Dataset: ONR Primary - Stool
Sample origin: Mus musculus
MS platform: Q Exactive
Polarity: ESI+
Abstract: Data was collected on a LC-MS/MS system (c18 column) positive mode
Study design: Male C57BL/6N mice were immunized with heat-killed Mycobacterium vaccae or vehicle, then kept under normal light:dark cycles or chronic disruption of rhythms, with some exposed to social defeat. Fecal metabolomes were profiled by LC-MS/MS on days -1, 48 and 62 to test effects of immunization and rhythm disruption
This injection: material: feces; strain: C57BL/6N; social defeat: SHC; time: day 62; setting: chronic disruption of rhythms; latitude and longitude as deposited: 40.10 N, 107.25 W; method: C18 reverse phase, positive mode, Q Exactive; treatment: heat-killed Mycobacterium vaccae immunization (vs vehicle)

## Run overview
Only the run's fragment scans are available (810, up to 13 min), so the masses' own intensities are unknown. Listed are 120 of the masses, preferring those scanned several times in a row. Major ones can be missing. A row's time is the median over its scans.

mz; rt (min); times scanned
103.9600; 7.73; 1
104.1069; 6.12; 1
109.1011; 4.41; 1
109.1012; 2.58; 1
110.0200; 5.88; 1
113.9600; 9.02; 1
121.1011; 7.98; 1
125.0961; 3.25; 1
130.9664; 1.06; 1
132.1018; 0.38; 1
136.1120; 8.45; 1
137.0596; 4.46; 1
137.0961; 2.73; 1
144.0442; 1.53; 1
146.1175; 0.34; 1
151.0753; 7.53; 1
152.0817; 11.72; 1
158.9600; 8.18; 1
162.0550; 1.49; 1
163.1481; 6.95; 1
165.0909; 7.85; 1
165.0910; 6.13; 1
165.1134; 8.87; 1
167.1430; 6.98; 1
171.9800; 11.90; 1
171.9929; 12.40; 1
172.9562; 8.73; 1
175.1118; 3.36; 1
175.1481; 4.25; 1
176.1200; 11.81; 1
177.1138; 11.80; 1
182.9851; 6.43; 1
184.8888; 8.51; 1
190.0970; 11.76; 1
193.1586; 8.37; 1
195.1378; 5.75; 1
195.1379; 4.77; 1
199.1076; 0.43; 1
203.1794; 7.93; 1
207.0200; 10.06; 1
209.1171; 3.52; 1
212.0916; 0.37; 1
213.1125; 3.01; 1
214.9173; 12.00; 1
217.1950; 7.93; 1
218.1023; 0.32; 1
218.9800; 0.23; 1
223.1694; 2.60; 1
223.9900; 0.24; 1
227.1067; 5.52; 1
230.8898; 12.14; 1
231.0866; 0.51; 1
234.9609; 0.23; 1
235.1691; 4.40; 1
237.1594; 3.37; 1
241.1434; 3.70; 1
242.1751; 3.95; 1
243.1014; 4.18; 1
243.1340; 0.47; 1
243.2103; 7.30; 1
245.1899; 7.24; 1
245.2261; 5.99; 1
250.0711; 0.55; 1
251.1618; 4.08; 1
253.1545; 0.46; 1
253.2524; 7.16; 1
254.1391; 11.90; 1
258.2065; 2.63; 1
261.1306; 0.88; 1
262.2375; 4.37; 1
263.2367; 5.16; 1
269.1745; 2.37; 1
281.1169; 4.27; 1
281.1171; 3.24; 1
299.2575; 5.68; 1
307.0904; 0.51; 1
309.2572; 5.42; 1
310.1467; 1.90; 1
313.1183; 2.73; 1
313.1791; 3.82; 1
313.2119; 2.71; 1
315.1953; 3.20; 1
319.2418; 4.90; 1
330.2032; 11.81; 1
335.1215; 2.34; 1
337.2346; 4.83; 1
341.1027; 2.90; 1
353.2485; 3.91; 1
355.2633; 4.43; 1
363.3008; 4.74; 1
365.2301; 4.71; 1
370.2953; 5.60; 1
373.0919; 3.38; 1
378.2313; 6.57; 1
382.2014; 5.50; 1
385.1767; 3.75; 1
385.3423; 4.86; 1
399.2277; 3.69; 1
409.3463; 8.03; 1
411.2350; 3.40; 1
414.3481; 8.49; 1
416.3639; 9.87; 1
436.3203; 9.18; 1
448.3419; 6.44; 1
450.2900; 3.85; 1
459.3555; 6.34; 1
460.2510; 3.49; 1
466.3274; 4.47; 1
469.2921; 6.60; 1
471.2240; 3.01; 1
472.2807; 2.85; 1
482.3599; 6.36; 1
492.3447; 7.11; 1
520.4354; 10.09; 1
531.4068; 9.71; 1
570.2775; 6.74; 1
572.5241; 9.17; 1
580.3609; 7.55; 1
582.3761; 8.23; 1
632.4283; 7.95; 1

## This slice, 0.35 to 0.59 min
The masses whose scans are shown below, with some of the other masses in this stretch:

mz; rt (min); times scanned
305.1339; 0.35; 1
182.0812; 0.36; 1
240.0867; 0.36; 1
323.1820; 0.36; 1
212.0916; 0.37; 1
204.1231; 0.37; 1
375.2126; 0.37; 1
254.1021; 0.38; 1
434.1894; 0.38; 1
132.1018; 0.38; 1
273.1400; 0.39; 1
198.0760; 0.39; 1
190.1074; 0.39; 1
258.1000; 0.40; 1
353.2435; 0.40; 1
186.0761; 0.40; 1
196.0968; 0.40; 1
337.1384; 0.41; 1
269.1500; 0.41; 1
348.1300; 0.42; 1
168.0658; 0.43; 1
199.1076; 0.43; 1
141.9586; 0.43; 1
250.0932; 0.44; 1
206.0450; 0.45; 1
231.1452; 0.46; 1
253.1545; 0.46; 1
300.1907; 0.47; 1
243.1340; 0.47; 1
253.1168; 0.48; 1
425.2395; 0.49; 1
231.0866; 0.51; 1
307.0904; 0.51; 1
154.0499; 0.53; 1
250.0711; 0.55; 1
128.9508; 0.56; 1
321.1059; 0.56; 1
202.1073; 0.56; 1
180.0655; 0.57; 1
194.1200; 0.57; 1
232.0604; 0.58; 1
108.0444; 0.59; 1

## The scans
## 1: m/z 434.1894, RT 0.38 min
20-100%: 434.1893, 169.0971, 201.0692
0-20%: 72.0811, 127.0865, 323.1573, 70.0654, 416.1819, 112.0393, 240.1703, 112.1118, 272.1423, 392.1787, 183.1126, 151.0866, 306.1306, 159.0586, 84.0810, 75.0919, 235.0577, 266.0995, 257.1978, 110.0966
C17H32N5O4S2+; most likely C17H31N5O4S2 as [M+H]+. No structure assigned. Estimated probability 0.87. Class: Carboxylic acids and derivatives.
Peaks:
  70.0654: C4H8N+
  72.0811: C4H10N+
  75.0919: C3H11N2+
  84.0810: C5H10N+
  110.0966: C7H12N+
  112.0393: C5H6NO2+
  112.1118: C7H14N+
  127.0865: C6H11N2O+
  151.0866: C8H11N2O+
  159.0586: C6H11N2OS+
  169.0971: C8H13N2O2+
  183.1126: C9H15N2O2+
  240.1703: C12H22N3O2+ (C5H10N2O2S2 lost)
  257.1978: C12H25N4O2+ (C5H7NO2S2 lost)
  266.0995: C9H20N3O2S2+ (C8H12N2O2 lost)
  272.1423: C12H22N3O2S+ (C5H10N2O2S lost)
  306.1306: C12H24N3O2S2+ (C5H8N2O2 lost)
  323.1573: C12H27N4O2S2+ (C5H5NO2 lost)
  392.1787: C15H30N5O3S2+ (C2H2O lost)
  434.1893: precursor

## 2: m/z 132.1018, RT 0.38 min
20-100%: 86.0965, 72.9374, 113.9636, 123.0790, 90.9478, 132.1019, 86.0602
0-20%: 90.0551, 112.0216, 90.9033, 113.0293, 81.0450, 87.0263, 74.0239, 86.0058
[M+H]+ of C6H13NO2; a weak lead is Leucine, CC(C)CC(N)C(=O)O or something close to it. Much of the strong signal is not assigned to this ion.

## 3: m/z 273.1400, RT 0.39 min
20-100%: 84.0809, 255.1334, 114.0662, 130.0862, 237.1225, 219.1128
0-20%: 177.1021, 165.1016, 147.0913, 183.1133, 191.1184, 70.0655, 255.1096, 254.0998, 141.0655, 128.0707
Low-mass fragments fit 147.0913 C9H11N2+, 130.0862 C6H12NO2+, 128.0707 C6H10NO2+, 84.0809 C5H10N+, 70.0655 C4H8N+. Formula: undetermined. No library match.

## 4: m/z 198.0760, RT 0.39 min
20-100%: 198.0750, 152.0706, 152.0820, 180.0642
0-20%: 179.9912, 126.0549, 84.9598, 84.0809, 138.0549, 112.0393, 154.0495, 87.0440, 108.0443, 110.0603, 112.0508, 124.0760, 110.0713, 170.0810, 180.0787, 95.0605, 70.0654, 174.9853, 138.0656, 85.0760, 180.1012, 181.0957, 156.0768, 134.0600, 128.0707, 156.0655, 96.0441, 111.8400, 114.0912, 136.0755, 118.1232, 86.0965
Composition C9H12NO4+; not identified further. Estimated probability 0.99.
Peaks:
  70.0654: C4H8N+ (C5H4O4 lost)
  84.0809: C5H10N+ (C4H2O4 lost)
  87.0440: C4H7O2+ (C5H5NO2 lost)
  96.0441: C5H6NO+ (C4H6O3 lost)
  108.0443: C6H6NO+ (C3H6O3 lost)
  110.0603: C6H8NO+ (C3H4O3 lost)
  112.0393: C5H6NO2+ (C4H6O2 lost)
  114.0912: C6H12NO+ (C3O3 lost)
  124.0760: C7H10NO+ (C2H2O3 lost)
  126.0549: C6H8NO2+ (C3H4O2 lost)
  128.0707: C6H10NO2+ (C3H2O2 lost)
  134.0600: C8H8NO+ (CH2O2 + H2O lost)
  136.0755: C8H10NO+ (CH2O3 lost)
  138.0549: C7H8NO2+ (C2H4O2 lost)
  152.0706: C8H10NO2+ (CH2O2 lost)
  154.0495: C7H8NO3+ (C2H4O lost)
  156.0655: C7H10NO3+ (C2H2O lost)
  170.0810: C8H12NO3+ (CO lost)
  198.0750: precursor

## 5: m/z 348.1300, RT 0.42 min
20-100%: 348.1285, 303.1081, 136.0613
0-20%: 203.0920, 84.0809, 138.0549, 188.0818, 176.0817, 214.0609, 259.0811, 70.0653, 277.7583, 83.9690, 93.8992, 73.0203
Losses from the precursor: CH3NO to 303.1081. Low-mass fragments fit 138.0549 C7H8NO2+, 84.0809 C5H10N+, 70.0653 C4H8N+. Formula: undetermined. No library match.

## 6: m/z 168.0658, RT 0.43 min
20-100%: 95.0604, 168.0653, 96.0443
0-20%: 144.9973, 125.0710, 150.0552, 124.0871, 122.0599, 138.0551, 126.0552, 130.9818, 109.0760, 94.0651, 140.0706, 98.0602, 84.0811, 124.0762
Best ion formula, uncertain: C8H10NO3+.

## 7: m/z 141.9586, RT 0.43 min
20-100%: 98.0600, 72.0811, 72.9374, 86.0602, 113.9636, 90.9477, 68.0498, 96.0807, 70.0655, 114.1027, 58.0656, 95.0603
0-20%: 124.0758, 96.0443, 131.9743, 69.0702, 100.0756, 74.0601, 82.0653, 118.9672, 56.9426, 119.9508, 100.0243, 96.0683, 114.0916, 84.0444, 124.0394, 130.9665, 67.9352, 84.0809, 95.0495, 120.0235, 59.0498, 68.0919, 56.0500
Probably not a sample metabolite as such: iron adduct ion, FeC3H4NO2+. This scan alone may not settle the call. Estimated probability 0.88.

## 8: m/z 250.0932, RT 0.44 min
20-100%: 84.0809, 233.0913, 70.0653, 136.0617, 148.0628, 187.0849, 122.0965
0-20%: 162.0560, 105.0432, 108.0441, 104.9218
Composition C10H12N5O3+; not identified further. Another ion of the same compound would help confirm this. Estimated probability 0.91.
Peaks:
  70.0653: C4H8N+ (C6H4N4O3 lost)
  108.0441: C6H6NO+ (C4H6N4O2 lost)
  122.0965: C8H12N+ (C2N4O3 lost)
  136.0617: C5H6N5+ (C5H6O3 lost)
  148.0628: C6H6N5+ (C4H6O3 lost)
  187.0849: C9H9N5+•
  233.0913: C10H11N5O2+•

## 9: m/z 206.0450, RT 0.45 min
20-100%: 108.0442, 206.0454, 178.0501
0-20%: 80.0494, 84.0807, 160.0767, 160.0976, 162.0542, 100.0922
Composition C10H8NO4+; not identified further. This scan alone may not settle the call. Estimated probability 0.96.
Peaks:
  108.0442: C6H6NO+ (C4H2O3 lost)
  162.0542: C9H8NO2+ (CO2 lost)
  178.0501: C9H8NO3+ (CO lost)
  206.0454: precursor

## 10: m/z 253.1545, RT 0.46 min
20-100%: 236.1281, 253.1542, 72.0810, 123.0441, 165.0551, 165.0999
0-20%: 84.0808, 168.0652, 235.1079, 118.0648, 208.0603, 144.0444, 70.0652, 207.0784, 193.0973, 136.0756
Tentatively N-(4-aminobutyl)-3-(3,4-dihydroxyphenyl)propanimidic acid, NCCCCNC(=O)CCc1ccc(O)c(O)c1 (C13H20N2O3, [M+H]+). Estimated probability 0.66.
Ranked candidates for C13H20N2O3 [M+H]+:
  N-(4-aminobutyl)-3-(3,4-dihydroxyphenyl)propanimidic acid, NCCCCNC(=O)CCc1ccc(O)c(O)c1, p=66%
  something else, p=34%
Peaks:
  70.0652: C4H8N+ (C9H13NO3 lost)
  72.0810: C4H10N+ (C9H11NO3 lost)
  84.0808: C5H10N+ (C8H11NO3 lost)
  118.0648: C8H8N+ (C5H13NO3 lost)
  123.0441: C7H7O2+ (C6H14N2O lost)
  136.0756: C8H10NO+ (C5H11NO2 lost)
  165.0551: C9H9O3+ (C4H12N2 lost)
  168.0652: C8H10NO3+ (C5H11N lost)
  193.0973: C10H13N2O2+ (C3H8O lost)
  236.1281: C13H18NO3+ (NH3 lost)
  253.1542: precursor

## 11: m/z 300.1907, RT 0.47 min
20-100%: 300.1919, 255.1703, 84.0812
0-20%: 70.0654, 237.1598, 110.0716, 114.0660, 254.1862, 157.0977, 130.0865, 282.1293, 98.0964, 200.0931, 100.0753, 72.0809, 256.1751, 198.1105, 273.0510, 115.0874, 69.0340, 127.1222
Best ion formula, uncertain: C14H26N3O4+. This scan alone may not settle the call. Estimated probability 0.72.
Peaks:
  69.0340: C4H5O+
  70.0654: C4H8N+
  72.0809: C4H10N+
  84.0812: C5H10N+
  98.0964: C6H12N+
  100.0753: C5H10NO+
  110.0716: C5H8N3+ (C9H18O4 lost)
  114.0660: C4H8N3O+ (C10H18O3 lost)
  115.0874: C5H11N2O+ (C9H15NO3 lost)
  127.1222: C7H15N2+ (C7H11NO4 lost)
  130.0865: C6H12NO2+ (C8H14N2O2 lost)
  157.0977: C7H13N2O2+ (C7H13NO2 lost)
  237.1598: C13H21N2O2+ (CH5NO2 lost)
  254.1862: C13H24N3O2+ (CH2O2 lost)
  255.1703: C13H23N2O3+ (CH3NO lost)
  300.1919: precursor

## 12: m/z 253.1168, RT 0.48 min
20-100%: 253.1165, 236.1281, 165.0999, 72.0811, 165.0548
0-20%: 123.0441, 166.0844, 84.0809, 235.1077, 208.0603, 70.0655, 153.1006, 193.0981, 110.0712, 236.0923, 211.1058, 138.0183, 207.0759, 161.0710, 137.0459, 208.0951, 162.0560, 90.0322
Best ion formula, uncertain: C10H18N2NaO4+. Estimated probability 0.71.
Ranked candidates for C10H18N2O4 [M+Na]+:
  N,N'-Diacetyl-lysine, CC(=O)NCCCCC(NC(C)=O)C(=O)O, p=44%
  something else, p=56%
Peaks:
  70.0655: C4H8N+ (C6H10NNaO4 lost)
  72.0811: C4H10N+ (C6H8NNaO4 lost)
  84.0809: C5H10N+ (C5H8NNaO4 lost)
  90.0322: C4H5NNa+ (C6H13NO4 lost)
  123.0441: C7H7O2+
  138.0183: C6H4NO3+
  153.1006: C6H14N2NaO+ (C4H4O3 lost)
  161.0710: C9H9N2O+
  162.0560: C9H8NO2+
  165.0548: C9H9O3+
  165.0999: C7H14N2NaO+ (C3H4O3 lost)
  166.0844: C7H13NNaO2+ (C3H5NO2 lost)
  193.0981: C10H13N2O2+
  208.0951: C9H15NNaO3+ (CH3NO lost)
  211.1058: C8H16N2NaO3+ (C2H2O lost)
  253.1165: precursor

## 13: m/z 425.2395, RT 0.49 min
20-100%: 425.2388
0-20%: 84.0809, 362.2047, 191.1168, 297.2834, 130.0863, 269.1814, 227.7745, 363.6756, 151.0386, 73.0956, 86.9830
Composition C20H33N4O6+; not identified further. This scan alone may not settle the call.

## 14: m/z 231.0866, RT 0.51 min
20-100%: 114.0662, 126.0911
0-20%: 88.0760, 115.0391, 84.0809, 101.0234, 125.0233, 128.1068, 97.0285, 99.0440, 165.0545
Low-mass fragments fit 126.0911 C7H12NO+, 125.0233 C6H5O3+, 115.0391 C5H7O3+, 114.0662 C4H8N3O+, 101.0234 C4H5O3+, 99.0440 C5H7O2+, 97.0285 C5H5O2+, 88.0760 C4H10NO+, 84.0809 C5H10N+. Formula: undetermined. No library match.

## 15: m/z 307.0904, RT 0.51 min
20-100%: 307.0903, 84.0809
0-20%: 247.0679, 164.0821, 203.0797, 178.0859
Best ion formula, uncertain: C12H16N2NaO6+. This scan alone may not settle the call. Estimated probability 0.67.
Peaks:
  84.0809: C5H10N+
  178.0859: C10H12NO2+ (C2H4NNaO4 lost)
  203.0797: C9H12N2NaO2+ (C3H4O4 lost)
  307.0903: precursor

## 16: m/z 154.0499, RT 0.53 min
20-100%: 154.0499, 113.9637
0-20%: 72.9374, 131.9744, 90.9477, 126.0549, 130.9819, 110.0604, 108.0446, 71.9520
Likely inorganic or metal-containing ion. Estimated probability 0.80.

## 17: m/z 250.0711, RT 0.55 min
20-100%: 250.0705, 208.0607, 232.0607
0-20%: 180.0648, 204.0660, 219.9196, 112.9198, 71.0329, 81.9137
C12H12NO5+; most likely C12H11NO5 as [M+H]+. No structure assigned. Estimated probability 0.83.
Peaks:
  180.0648: C9H10NO3+ (C3H2O2 lost)
  204.0660: C11H10NO3+ (CH2O2 lost)
  208.0607: C10H10NO4+ (C2H2O lost)
  232.0607: C12H10NO4+ (H2O lost)
  250.0705: precursor

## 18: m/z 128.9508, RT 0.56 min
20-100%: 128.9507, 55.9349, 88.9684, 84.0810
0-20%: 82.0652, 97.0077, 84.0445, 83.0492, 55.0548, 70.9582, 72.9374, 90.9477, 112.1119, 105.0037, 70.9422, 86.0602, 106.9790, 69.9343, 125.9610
Likely inorganic or metal-containing ion. Estimated probability 0.80.

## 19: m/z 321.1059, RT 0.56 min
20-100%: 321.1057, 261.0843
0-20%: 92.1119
Best ion formula, uncertain: C13H18N2NaO6+. This scan alone may not settle the call. Estimated probability 0.76.
Peaks:
  261.0843: C11H14N2NaO4+ (C2H4O2 lost)
  321.1057: precursor

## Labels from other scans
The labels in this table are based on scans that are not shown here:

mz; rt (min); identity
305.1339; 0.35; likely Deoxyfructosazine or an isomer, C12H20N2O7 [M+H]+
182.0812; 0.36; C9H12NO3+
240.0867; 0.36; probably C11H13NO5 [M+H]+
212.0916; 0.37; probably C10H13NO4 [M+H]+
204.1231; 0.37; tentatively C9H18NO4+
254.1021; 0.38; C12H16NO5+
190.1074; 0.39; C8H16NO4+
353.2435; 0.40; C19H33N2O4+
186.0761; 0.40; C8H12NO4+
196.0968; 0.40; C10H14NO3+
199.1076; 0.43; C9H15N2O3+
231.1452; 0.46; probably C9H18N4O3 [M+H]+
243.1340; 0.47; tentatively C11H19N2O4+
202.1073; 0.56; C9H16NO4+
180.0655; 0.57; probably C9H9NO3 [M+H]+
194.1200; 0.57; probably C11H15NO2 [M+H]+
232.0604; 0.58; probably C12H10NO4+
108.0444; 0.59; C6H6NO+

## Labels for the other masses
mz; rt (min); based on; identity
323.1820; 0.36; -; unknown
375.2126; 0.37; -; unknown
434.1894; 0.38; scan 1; probably C17H31N5O4S2 [M+H]+
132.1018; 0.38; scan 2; tentatively Leucine or an isomer, C6H13NO2 [M+H]+ (the spectrum may be mixed)
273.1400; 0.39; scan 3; unknown
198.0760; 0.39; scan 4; C9H12NO4+
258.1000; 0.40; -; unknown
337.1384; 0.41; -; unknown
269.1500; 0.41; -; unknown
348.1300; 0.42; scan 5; unknown
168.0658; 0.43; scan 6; tentatively C8H10NO3+
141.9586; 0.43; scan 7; probably an iron adduct ion
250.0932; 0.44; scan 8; probably C10H12N5O3+
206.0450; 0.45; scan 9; probably C10H8NO4+
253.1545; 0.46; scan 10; tentatively N-(4-aminobutyl)-3-(3,4-dihydroxyphenyl)propanimidic acid, C13H20N2O3 [M+H]+
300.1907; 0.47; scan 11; tentatively C14H26N3O4+
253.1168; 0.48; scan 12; tentatively C10H18N2NaO4+
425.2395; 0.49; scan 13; probably C20H33N4O6+
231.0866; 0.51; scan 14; unknown
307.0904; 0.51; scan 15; tentatively C12H16N2NaO6+
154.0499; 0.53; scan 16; probably an inorganic or metal-containing ion
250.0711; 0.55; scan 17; probably C12H11NO5 [M+H]+
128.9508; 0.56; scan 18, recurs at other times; probably an inorganic or metal-containing ion (perhaps background, or a peak's tail)
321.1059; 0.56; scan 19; tentatively C13H18N2NaO6+